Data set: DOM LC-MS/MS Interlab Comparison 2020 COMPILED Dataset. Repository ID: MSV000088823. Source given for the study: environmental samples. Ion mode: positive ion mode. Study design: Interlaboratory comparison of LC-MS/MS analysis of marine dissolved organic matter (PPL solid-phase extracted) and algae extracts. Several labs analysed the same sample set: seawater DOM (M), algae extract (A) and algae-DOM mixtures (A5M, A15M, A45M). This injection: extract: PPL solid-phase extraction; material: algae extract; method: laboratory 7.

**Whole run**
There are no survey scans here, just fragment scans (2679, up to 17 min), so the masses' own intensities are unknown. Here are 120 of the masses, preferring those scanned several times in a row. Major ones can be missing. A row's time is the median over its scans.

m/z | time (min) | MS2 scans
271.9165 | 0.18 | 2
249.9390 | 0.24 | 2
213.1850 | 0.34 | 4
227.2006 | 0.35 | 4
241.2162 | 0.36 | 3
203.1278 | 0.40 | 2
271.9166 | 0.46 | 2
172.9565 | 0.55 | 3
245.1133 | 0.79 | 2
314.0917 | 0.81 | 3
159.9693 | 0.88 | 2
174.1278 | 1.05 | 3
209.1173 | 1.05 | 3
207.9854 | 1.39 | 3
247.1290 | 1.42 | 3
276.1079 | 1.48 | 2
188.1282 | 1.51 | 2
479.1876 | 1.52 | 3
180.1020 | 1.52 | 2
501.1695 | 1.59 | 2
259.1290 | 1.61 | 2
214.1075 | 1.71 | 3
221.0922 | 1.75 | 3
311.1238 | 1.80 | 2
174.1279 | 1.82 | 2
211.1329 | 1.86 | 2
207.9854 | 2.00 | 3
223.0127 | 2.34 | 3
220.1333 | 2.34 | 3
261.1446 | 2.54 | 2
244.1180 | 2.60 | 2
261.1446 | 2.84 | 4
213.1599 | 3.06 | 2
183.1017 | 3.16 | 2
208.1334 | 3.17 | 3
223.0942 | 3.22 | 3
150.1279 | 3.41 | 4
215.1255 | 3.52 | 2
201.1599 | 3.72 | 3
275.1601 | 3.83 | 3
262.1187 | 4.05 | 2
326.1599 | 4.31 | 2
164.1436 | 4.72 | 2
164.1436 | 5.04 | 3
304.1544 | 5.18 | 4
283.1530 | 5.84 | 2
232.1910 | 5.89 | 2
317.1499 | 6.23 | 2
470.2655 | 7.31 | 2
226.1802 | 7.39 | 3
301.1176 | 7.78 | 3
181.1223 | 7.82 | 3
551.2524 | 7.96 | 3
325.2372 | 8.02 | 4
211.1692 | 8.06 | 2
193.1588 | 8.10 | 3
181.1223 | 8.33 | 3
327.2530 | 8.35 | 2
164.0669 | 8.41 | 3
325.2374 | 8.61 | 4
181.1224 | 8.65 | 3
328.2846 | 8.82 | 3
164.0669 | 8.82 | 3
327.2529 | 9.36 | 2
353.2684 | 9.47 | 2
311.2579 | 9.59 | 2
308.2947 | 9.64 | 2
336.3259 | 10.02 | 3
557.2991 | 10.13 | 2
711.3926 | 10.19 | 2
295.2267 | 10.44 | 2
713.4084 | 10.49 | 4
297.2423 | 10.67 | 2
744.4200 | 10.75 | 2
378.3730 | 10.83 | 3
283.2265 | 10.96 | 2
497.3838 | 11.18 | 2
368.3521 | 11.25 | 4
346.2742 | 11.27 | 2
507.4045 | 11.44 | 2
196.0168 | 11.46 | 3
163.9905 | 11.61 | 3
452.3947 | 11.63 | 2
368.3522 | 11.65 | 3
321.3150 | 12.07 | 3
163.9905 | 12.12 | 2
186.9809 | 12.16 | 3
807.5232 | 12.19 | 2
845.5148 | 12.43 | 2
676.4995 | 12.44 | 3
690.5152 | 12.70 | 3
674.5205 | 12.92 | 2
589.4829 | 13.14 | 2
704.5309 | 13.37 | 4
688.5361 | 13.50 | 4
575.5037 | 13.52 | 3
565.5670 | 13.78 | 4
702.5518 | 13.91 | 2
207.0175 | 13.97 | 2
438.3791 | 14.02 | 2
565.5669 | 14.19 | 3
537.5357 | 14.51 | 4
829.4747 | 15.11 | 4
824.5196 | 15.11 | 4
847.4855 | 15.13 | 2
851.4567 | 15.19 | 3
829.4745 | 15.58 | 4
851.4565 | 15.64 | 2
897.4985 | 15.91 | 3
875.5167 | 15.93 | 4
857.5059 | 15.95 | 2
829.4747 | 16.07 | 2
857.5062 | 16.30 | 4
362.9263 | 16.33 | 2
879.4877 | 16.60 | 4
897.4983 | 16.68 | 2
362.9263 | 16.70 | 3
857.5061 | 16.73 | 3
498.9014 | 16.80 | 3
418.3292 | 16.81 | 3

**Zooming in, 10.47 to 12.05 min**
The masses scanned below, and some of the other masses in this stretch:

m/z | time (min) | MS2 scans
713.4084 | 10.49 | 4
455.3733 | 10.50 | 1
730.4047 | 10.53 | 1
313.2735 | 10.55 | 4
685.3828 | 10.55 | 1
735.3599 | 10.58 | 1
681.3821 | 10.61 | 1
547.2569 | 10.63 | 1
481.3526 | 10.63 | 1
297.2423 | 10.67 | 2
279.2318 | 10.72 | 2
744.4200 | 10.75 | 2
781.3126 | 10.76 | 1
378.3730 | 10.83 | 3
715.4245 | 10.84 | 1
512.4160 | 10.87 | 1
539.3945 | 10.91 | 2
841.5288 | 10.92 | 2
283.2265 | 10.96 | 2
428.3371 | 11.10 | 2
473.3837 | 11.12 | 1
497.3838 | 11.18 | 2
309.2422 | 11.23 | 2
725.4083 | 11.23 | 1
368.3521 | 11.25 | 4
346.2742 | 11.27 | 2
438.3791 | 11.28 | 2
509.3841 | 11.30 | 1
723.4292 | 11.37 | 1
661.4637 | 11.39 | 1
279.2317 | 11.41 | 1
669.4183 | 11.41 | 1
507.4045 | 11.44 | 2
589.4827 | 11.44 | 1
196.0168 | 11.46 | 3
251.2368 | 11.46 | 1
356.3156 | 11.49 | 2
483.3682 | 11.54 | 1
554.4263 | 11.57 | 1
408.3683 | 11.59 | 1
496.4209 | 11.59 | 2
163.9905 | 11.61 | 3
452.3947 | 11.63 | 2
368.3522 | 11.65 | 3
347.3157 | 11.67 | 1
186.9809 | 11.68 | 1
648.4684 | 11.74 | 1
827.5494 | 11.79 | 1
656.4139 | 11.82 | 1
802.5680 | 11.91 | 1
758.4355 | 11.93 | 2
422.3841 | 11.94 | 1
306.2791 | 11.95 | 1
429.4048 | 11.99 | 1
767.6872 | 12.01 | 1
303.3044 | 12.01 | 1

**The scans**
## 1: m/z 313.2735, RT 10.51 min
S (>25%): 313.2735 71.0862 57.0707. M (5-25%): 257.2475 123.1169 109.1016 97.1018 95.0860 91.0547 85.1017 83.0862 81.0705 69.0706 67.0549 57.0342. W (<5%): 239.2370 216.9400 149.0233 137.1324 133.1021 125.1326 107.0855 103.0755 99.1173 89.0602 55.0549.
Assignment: Probably MG 16:0, C19H38O4, as [M+H-H2O]+.
Peaks:
- 55.0549: C4H7+
- 57.0342: C3H5O+
- 57.0707: C4H9+
- 67.0549: C5H7+
- 69.0706: C5H9+
- 71.0862: C5H11+
- 81.0705: C6H9+
- 83.0862: C6H11+
- 85.1017: C6H13+
- 91.0547: C7H7+
- 95.0860: C7H11+
- 97.1018: C7H13+
- 99.1173: C7H15+
- 103.0755: C5H11O2+
- 109.1016: C8H13+
- 123.1169: C9H15+
- 239.2370: C16H31O+
- 257.2475: C16H33O2+
- 313.2735: C19H37O3+ precursor

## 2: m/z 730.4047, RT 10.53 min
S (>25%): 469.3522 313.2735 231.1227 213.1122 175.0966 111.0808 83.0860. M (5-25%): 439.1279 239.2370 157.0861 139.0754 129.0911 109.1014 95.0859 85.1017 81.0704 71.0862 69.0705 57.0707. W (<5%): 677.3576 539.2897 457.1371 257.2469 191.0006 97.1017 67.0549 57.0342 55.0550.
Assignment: Tentatively the lipid SQDG 24:1;O2 (C33H60O14S, [M+NH4]+).
Peaks:
- 55.0550: C4H7+
- 57.0342: C3H5O+
- 57.0707: C4H9+
- 69.0705: C5H9+
- 71.0862: C5H11+
- 81.0704: C6H9+
- 83.0860: C6H11+
- 85.1017: C6H13+
- 95.0859: C7H11+
- 97.1017: C7H13+
- 109.1014: C8H13+
- 111.0808: C7H11O+
- 129.0911: C7H13O2+
- 139.0754: C8H11O2+
- 157.0861: C8H13O3+
- 175.0966: C8H15O4+
- 213.1122: C11H17O4+
- 231.1227: C11H19O5+
- 239.2370: C16H31O+
- 539.2897: C25H47O10S+
- 677.3576: C33H57O12S+

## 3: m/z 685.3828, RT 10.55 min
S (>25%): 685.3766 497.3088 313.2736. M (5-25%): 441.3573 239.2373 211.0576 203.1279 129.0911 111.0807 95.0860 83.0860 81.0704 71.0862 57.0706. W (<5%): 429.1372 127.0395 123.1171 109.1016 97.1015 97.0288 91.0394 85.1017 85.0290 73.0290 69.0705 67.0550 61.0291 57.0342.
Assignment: Low-mass fragments fit 129.0911 C7H13O2+, 127.0395 C6H7O3+, 123.1171 C9H15+, 111.0807 C7H11O+, 109.1016 C8H13+, 97.1015 C7H13+, 97.0288 C5H5O2+, 95.0860 C7H11+, 91.0394 C3H7O3+, 85.1017 C6H13+, 85.0290 C4H5O2+, 83.0860 C6H11+, 81.0704 C6H9+, 73.0290 C3H5O2+, 71.0862 C5H11+, 69.0705 C5H9+.

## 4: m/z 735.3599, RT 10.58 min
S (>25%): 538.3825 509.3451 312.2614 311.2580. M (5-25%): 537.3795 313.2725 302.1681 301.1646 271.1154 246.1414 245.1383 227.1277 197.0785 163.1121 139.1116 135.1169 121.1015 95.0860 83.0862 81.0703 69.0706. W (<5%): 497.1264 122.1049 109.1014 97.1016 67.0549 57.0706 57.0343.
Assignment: Appears at about the same time as scan 2, and together they fit one molecule, C33H60O14S, as [M+NH4]+ there and [M+Na]+ here. Tentatively the lipid SQDG 24:1;O2 (C33H60O14S, [M+Na]+). This ion alone may not settle the call.
Peaks:
- 69.0706: C5H9+
- 81.0703: C6H9+
- 83.0862: C6H11+
- 95.0860: C7H11+
- 121.1015: C9H13+
- 135.1169: C10H15+
- 139.1116: C9H15O+
- 163.1121: C11H15O+
- 197.0785: C8H14NaO4+
- 227.1277: C12H19O4+
- 245.1383: C12H21O5+
- 301.1646: C15H25O6+
- 311.2580: C19H35O3+
- 537.3795: C31H53O7+

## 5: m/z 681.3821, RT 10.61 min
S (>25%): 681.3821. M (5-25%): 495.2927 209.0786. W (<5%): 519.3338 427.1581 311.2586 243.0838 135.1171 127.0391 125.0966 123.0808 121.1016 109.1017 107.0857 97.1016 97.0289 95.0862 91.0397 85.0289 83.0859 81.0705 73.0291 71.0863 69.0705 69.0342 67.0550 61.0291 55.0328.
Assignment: Low-mass fragments fit 121.1016 C9H13+, 97.1016 C7H13+, 97.0289 C5H5O2+, 95.0862 C7H11+, 91.0397 C3H7O3+, 85.0289 C4H5O2+, 83.0859 C6H11+, 81.0705 C6H9+, 73.0291 C3H5O2+, 69.0705 C5H9+. Candidate ion formulas, none certain: C34H58NaO12+, score 0.26.

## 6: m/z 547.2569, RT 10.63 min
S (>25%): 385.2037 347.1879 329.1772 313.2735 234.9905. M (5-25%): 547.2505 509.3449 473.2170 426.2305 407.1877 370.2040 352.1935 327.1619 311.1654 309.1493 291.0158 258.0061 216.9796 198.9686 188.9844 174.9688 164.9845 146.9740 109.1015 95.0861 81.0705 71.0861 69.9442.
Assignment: Low-mass fragments fit 109.1015 C8H13+, 95.0861 C7H11+, 81.0705 C6H9+, 71.0861 C5H11+.

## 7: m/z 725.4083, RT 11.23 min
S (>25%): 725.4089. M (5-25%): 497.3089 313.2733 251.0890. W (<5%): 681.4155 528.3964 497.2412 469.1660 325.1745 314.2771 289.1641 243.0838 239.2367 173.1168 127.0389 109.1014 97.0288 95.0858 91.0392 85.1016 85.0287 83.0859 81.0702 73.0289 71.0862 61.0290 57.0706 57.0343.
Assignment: Low-mass fragments fit 127.0389 C6H7O3+, 109.1014 C8H13+, 97.0288 C5H5O2+, 95.0858 C7H11+, 91.0392 C3H7O3+, 85.1016 C6H13+, 85.0287 C4H5O2+, 83.0859 C6H11+, 81.0702 C6H9+, 73.0289 C3H5O2+, 71.0862 C5H11+, 61.0290 C2H5O2+.

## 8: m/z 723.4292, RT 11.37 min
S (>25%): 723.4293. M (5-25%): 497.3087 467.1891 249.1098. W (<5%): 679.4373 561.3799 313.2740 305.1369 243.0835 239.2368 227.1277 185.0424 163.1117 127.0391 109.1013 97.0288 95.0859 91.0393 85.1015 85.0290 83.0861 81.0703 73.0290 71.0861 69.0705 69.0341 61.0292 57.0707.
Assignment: Ion C37H64NaO12+, likely [M+Na]+ of C37H64O12; structure open.
Peaks:
- 57.0707: C4H9+
- 61.0292: C2H5O2+
- 69.0341: C4H5O+
- 71.0861: C5H11+
- 73.0290: C3H5O2+
- 81.0703: C6H9+
- 83.0861: C6H11+
- 85.0290: C4H5O2+
- 85.1015: C6H13+
- 91.0393: C3H7O3+
- 95.0859: C7H11+
- 97.0288: C5H5O2+
- 109.1013: C8H13+
- 127.0391: C6H7O3+
- 163.1117: C11H15O+
- 185.0424: C6H10NaO5+
- 227.1277: C12H19O4+
- 249.1098: C12H18NaO4+
- 305.1369: C15H22NaO5+
- 313.2740: C19H37O3+
- 467.1891: C21H32NaO10+
- 497.3087: C25H46NaO8+
- 561.3799: C33H53O7+
- 723.4293: C37H64NaO12+ precursor

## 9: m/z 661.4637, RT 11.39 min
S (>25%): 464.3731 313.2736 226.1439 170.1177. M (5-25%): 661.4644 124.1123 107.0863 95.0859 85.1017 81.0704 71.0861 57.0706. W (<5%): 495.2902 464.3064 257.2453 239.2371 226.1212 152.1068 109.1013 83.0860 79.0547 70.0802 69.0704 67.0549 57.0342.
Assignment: Low-mass fragments fit 170.1177 C9H16NO2+, 124.1123 C8H14N+, 107.0863 C8H11+, 95.0859 C7H11+, 85.1017 C6H13+, 81.0704 C6H9+, 71.0861 C5H11+. Candidate ion formulas, none certain: C34H65N2O10+, score 0.18.

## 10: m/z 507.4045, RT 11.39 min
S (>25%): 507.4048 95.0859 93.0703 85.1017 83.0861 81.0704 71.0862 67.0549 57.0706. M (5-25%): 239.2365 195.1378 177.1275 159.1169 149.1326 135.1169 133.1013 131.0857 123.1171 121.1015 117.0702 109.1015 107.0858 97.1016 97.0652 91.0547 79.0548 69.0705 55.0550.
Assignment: Composition C31H55O5+; not identified further.
Peaks:
- 55.0550: C4H7+
- 57.0706: C4H9+
- 67.0549: C5H7+
- 69.0705: C5H9+
- 71.0862: C5H11+
- 79.0548: C6H7+
- 81.0704: C6H9+
- 83.0861: C6H11+
- 85.1017: C6H13+
- 91.0547: C7H7+
- 93.0703: C7H9+
- 95.0859: C7H11+
- 97.0652: C6H9O+
- 97.1016: C7H13+
- 107.0858: C8H11+
- 109.1015: C8H13+
- 117.0702: C9H9+
- 121.1015: C9H13+
- 123.1171: C9H15+
- 131.0857: C10H11+
- 133.1013: C10H13+
- 135.1169: C10H15+
- 149.1326: C11H17+
- 159.1169: C12H15+
- 177.1275: C12H17O+
- 195.1378: C12H19O2+
- 507.4048: C31H55O5+ precursor

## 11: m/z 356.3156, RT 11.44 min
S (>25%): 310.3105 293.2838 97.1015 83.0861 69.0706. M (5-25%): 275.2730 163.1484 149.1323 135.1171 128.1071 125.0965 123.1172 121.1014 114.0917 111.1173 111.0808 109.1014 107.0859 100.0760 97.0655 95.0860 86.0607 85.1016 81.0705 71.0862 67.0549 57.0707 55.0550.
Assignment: Composition C21H42NO3+; not identified further.
Peaks:
- 55.0550: C4H7+
- 57.0707: C4H9+
- 67.0549: C5H7+
- 69.0706: C5H9+
- 71.0862: C5H11+
- 81.0705: C6H9+
- 83.0861: C6H11+
- 85.1016: C6H13+
- 86.0607: C4H8NO+
- 95.0860: C7H11+
- 97.0655: C6H9O+
- 97.1015: C7H13+
- 100.0760: C5H10NO+
- 107.0859: C8H11+
- 109.1014: C8H13+
- 111.0808: C7H11O+
- 111.1173: C8H15+
- 114.0917: C6H12NO+
- 121.1014: C9H13+
- 123.1172: C9H15+
- 125.0965: C8H13O+
- 128.1071: C7H14NO+
- 135.1171: C10H15+
- 149.1323: C11H17+
- 163.1484: C12H19+
- 293.2838: C20H37O+
- 310.3105: C20H40NO+

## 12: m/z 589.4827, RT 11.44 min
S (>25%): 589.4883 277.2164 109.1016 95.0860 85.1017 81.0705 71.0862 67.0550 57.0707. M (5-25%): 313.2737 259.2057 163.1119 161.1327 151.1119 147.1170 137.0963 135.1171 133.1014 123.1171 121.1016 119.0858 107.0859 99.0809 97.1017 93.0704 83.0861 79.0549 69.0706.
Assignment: Candidate ion formulas, none certain: C37H65O5+, score 0.86. If C37H65O5+: peaks explained: 313.2737 C19H37O3+, 277.2164 C18H29O2+, 259.2057 C18H27O+, 163.1119 C11H15O+, 161.1327 C12H17+, 151.1119 C10H15O+, 147.1170 C11H15+, 137.0963 C9H13O+, 135.1171 C10H15+, 133.1014 C10H13+, 123.1171 C9H15+, 121.1016 C9H13+, 119.0858 C9H11+, 109.1016 C8H13+, 107.0859 C8H11+, 99.0809 C6H11O+, 97.1017 C7H13+, 95.0860 C7H11+, 93.0704 C7H9+, 85.1017 C6H13+, 83.0861 C6H11+, 81.0705 C6H9+, 79.0549 C6H7+, 71.0862 C5H11+, 69.0706 C5H9+, 67.0550 C5H7+, 57.0707 C4H9+.

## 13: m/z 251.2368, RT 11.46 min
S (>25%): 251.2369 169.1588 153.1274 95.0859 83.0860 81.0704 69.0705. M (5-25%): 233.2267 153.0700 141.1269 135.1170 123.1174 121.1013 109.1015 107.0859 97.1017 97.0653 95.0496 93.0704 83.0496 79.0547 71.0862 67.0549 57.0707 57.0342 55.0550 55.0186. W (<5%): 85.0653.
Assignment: Ion C17H31O+, likely [M+H]+ of C17H30O; structure open.
Structure candidates for C17H30O [M+H]+, most likely first:
- CCCCCCCCC(=O)C=CC1CCCCC1 (in silico), p=11%
- not listed, p=89%
Peaks:
- 55.0186: C3H3O+
- 55.0550: C4H7+
- 57.0342: C3H5O+
- 57.0707: C4H9+
- 67.0549: C5H7+
- 69.0705: C5H9+
- 71.0862: C5H11+
- 79.0547: C6H7+
- 81.0704: C6H9+
- 83.0496: C5H7O+
- 83.0860: C6H11+
- 85.0653: C5H9O+
- 93.0704: C7H9+
- 95.0496: C6H7O+
- 95.0859: C7H11+
- 97.0653: C6H9O+
- 97.1017: C7H13+
- 107.0859: C8H11+
- 109.1015: C8H13+
- 121.1013: C9H13+
- 123.1174: C9H15+
- 135.1170: C10H15+
- 141.1269: C9H17O+
- 153.1274: C10H17O+
- 169.1588: C11H21O+
- 233.2267: C17H29+
- 251.2369: C17H31O+ precursor

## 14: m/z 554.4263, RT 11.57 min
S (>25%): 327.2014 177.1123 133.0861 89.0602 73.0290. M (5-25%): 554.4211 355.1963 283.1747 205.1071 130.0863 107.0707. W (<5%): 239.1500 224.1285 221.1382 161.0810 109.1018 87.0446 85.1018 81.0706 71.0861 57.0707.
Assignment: Ion C28H60NO9+, likely [M+NH4]+ of C28H56O9; structure open.
Peaks:
- 73.0290: C3H5O2+
- 89.0602: C4H9O2+
- 107.0707: C4H11O3+
- 133.0861: C6H13O3+
- 177.1123: C8H17O4+
- 205.1071: C9H17O5+
- 239.1500: C10H23O6+
- 327.2014: C14H31O8+
- 355.1963: C15H31O9+

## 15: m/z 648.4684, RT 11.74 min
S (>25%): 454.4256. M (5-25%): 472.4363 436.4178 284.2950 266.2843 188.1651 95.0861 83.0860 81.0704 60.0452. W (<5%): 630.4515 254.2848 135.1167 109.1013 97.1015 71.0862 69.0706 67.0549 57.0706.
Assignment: Losses from the precursor: C6H8O6 to 472.4363. Candidate ion formulas, none certain: C34H66NO10+, score 0.76. If C34H66NO10+: assigned ions: 472.4363 C28H58NO4+, 454.4256 C28H56NO3+, 284.2950 C18H38NO+, 266.2843 C18H36N+, 254.2848 C17H36N+, 188.1651 C10H22NO2+, 109.1013 C8H13+, 97.1015 C7H13+, 95.0861 C7H11+, 83.0860 C6H11+, 81.0704 C6H9+, 67.0549 C5H7+.

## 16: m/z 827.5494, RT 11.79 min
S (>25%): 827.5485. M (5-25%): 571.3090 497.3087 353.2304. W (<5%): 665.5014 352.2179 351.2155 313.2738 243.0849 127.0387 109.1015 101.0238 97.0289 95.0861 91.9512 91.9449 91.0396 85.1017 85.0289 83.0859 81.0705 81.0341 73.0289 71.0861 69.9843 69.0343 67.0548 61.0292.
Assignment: Tentative composition C43H80NaO13+.
Peaks:
- 61.0292: C2H5O2+
- 67.0548: C5H7+
- 69.0343: C4H5O+
- 71.0861: C5H11+
- 73.0289: C3H5O2+
- 81.0341: C5H5O+
- 81.0705: C6H9+
- 83.0859: C6H11+
- 85.0289: C4H5O2+
- 85.1017: C6H13+
- 91.0396: C3H7O3+
- 95.0861: C7H11+
- 97.0289: C5H5O2+
- 101.0238: C4H5O3+
- 109.1015: C8H13+
- 127.0387: C6H7O3+
- 243.0849: C9H16NaO6+
- 313.2738: C19H37O3+
- 351.2155: C18H32NaO5+
- 353.2304: C18H34NaO5+
- 497.3087: C25H46NaO8+
- 571.3090: C27H48NaO11+
- 665.5014: C39H69O8+
- 827.5485: C43H80NaO13+ precursor

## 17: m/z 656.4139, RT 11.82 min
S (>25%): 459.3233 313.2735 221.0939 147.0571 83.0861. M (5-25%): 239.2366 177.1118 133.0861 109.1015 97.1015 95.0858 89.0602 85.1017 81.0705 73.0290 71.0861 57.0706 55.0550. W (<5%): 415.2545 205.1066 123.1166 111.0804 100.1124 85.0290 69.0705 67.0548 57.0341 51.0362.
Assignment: Low-mass fragments fit 133.0861 C6H13O3+, 109.1015 C8H13+, 97.1015 C7H13+, 95.0858 C7H11+, 89.0602 C4H9O2+, 85.1017 C6H13+, 83.0861 C6H11+, 81.0705 C6H9+, 73.0290 C3H5O2+, 71.0861 C5H11+.

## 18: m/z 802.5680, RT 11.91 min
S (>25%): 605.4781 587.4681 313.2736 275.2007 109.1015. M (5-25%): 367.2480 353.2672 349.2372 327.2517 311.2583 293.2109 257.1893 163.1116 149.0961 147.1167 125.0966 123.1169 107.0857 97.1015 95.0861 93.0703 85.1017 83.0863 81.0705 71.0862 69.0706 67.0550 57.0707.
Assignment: Low-mass fragments fit 149.0961 C10H13O+, 125.0966 C8H13O+, 123.1169 C9H15+, 109.1015 C8H13+, 107.0857 C8H11+, 97.1015 C7H13+, 95.0861 C7H11+, 93.0703 C7H9+, 85.1017 C6H13+, 83.0863 C6H11+, 81.0705 C6H9+, 71.0862 C5H11+, 69.0706 C5H9+.

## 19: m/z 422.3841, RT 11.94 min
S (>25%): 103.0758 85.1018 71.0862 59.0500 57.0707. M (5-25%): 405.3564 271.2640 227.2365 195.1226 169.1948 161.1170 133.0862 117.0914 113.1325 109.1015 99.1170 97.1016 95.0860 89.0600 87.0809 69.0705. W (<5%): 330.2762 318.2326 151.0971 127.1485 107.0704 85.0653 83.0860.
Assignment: Ion C23H52NO5+, likely [M+NH4]+ of C23H48O5; structure open. Class: Organooxygen compounds.
Peaks:
- 57.0707: C4H9+
- 59.0500: C3H7O+
- 69.0705: C5H9+
- 71.0862: C5H11+
- 83.0860: C6H11+
- 85.0653: C5H9O+
- 85.1018: C6H13+
- 87.0809: C5H11O+
- 95.0860: C7H11+
- 97.1016: C7H13+
- 99.1170: C7H15+
- 103.0758: C5H11O2+
- 107.0704: C4H11O3+
- 109.1015: C8H13+
- 113.1325: C8H17+
- 117.0914: C6H13O2+
- 127.1485: C9H19+
- 151.0971: C6H15O4+
- 161.1170: C8H17O3+
- 169.1948: C12H25+
- 195.1226: C8H19O5+

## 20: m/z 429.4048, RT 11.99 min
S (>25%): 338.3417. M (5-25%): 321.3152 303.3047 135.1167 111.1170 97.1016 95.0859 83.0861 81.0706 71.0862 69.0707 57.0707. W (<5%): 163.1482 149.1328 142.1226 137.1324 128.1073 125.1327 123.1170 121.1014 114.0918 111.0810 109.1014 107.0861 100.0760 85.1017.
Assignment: Composition C25H53N2O3+; not identified further.
Peaks:
- 57.0707: C4H9+
- 69.0707: C5H9+
- 71.0862: C5H11+
- 81.0706: C6H9+
- 83.0861: C6H11+
- 95.0859: C7H11+
- 97.1016: C7H13+
- 109.1014: C8H13+
- 111.1170: C8H15+
- 135.1167: C10H15+
- 149.1328: C11H17+
- 303.3047: C22H39+
- 321.3152: C22H41O+
- 338.3417: C22H44NO+

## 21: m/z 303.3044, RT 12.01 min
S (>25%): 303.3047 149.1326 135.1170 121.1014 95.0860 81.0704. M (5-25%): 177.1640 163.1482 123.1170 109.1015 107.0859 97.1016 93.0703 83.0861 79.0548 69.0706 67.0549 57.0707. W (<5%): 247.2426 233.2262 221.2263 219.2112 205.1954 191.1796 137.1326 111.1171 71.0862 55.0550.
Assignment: Composition C22H39+; not identified further. May be an in-source fragment.
Peaks:
- 55.0550: C4H7+
- 57.0707: C4H9+
- 67.0549: C5H7+
- 69.0706: C5H9+
- 71.0862: C5H11+
- 79.0548: C6H7+
- 81.0704: C6H9+
- 83.0861: C6H11+
- 93.0703: C7H9+
- 95.0860: C7H11+
- 97.1016: C7H13+
- 107.0859: C8H11+
- 109.1015: C8H13+
- 111.1171: C8H15+
- 121.1014: C9H13+
- 123.1170: C9H15+
- 135.1170: C10H15+
- 137.1326: C10H17+
- 149.1326: C11H17+
- 163.1482: C12H19+
- 177.1640: C13H21+
- 191.1796: C14H23+
- 205.1954: C15H25+
- 219.2112: C16H27+
- 221.2263: C16H29+
- 233.2262: C17H29+
- 247.2426: C18H31+
- 303.3047: C22H39+ precursor

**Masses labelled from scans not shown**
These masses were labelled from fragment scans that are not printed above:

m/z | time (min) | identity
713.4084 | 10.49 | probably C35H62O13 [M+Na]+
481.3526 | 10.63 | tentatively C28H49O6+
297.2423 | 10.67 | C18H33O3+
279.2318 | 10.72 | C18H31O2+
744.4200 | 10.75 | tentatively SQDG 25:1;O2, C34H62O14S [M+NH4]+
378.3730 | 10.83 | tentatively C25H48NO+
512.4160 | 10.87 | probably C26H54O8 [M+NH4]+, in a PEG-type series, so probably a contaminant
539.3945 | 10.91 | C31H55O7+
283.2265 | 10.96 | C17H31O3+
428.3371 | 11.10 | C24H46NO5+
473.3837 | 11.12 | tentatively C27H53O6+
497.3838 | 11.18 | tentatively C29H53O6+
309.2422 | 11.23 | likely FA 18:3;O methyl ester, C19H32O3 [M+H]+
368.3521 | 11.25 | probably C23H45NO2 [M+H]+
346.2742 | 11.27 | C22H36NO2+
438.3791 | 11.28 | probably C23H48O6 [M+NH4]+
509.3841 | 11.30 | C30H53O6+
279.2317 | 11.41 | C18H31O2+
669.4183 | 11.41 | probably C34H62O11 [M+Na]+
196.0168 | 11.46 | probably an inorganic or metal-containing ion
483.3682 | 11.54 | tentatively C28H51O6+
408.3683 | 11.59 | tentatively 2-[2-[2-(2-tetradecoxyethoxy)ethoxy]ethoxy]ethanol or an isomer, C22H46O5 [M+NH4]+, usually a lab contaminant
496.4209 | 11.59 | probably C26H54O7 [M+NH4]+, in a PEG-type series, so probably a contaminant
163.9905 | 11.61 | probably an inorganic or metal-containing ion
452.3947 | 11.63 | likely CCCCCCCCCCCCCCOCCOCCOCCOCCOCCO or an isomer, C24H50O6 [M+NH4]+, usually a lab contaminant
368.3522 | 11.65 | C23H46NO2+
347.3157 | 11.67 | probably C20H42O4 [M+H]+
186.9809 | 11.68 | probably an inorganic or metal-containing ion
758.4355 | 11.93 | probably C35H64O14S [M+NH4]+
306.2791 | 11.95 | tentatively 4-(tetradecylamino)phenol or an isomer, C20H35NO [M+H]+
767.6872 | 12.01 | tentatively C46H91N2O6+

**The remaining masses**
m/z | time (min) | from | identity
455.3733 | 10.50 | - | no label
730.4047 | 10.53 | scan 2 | tentatively SQDG 24:1;O2, C33H60O14S [M+NH4]+
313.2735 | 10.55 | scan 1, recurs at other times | likely MG 16:0, C19H38O4 [M+H-H2O]+ (perhaps background, or a peak's tail)
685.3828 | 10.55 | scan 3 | no label
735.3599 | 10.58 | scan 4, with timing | probably [M+Na]+ of the molecule that gives 730.4047 (tentatively SQDG 24:1;O2)
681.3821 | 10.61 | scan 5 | no label
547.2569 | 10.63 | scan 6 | no label
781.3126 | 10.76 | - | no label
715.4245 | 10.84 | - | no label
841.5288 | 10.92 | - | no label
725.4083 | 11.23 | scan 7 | no label
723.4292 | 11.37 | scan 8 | probably C37H64O12 [M+Na]+
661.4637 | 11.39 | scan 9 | no label
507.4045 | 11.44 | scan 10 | C31H55O5+
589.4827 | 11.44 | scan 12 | no label
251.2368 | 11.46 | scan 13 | probably C17H30O [M+H]+
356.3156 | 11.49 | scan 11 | C21H42NO3+
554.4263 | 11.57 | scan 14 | probably C28H56O9 [M+NH4]+
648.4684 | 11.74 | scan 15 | no label
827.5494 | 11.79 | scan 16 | tentatively C43H80NaO13+
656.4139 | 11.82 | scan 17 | no label
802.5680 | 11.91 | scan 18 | no label
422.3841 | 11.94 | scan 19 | probably C23H48O5 [M+NH4]+
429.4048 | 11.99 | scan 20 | C25H53N2O3+
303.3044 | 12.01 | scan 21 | C22H39+

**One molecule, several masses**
- At 10.53 min, 2 masses probably come from one molecule, tentatively SQDG 24:1;O2 (C33H60O14S): 730.4047 [M+NH4]+ and 735.3599 [M+Na]+.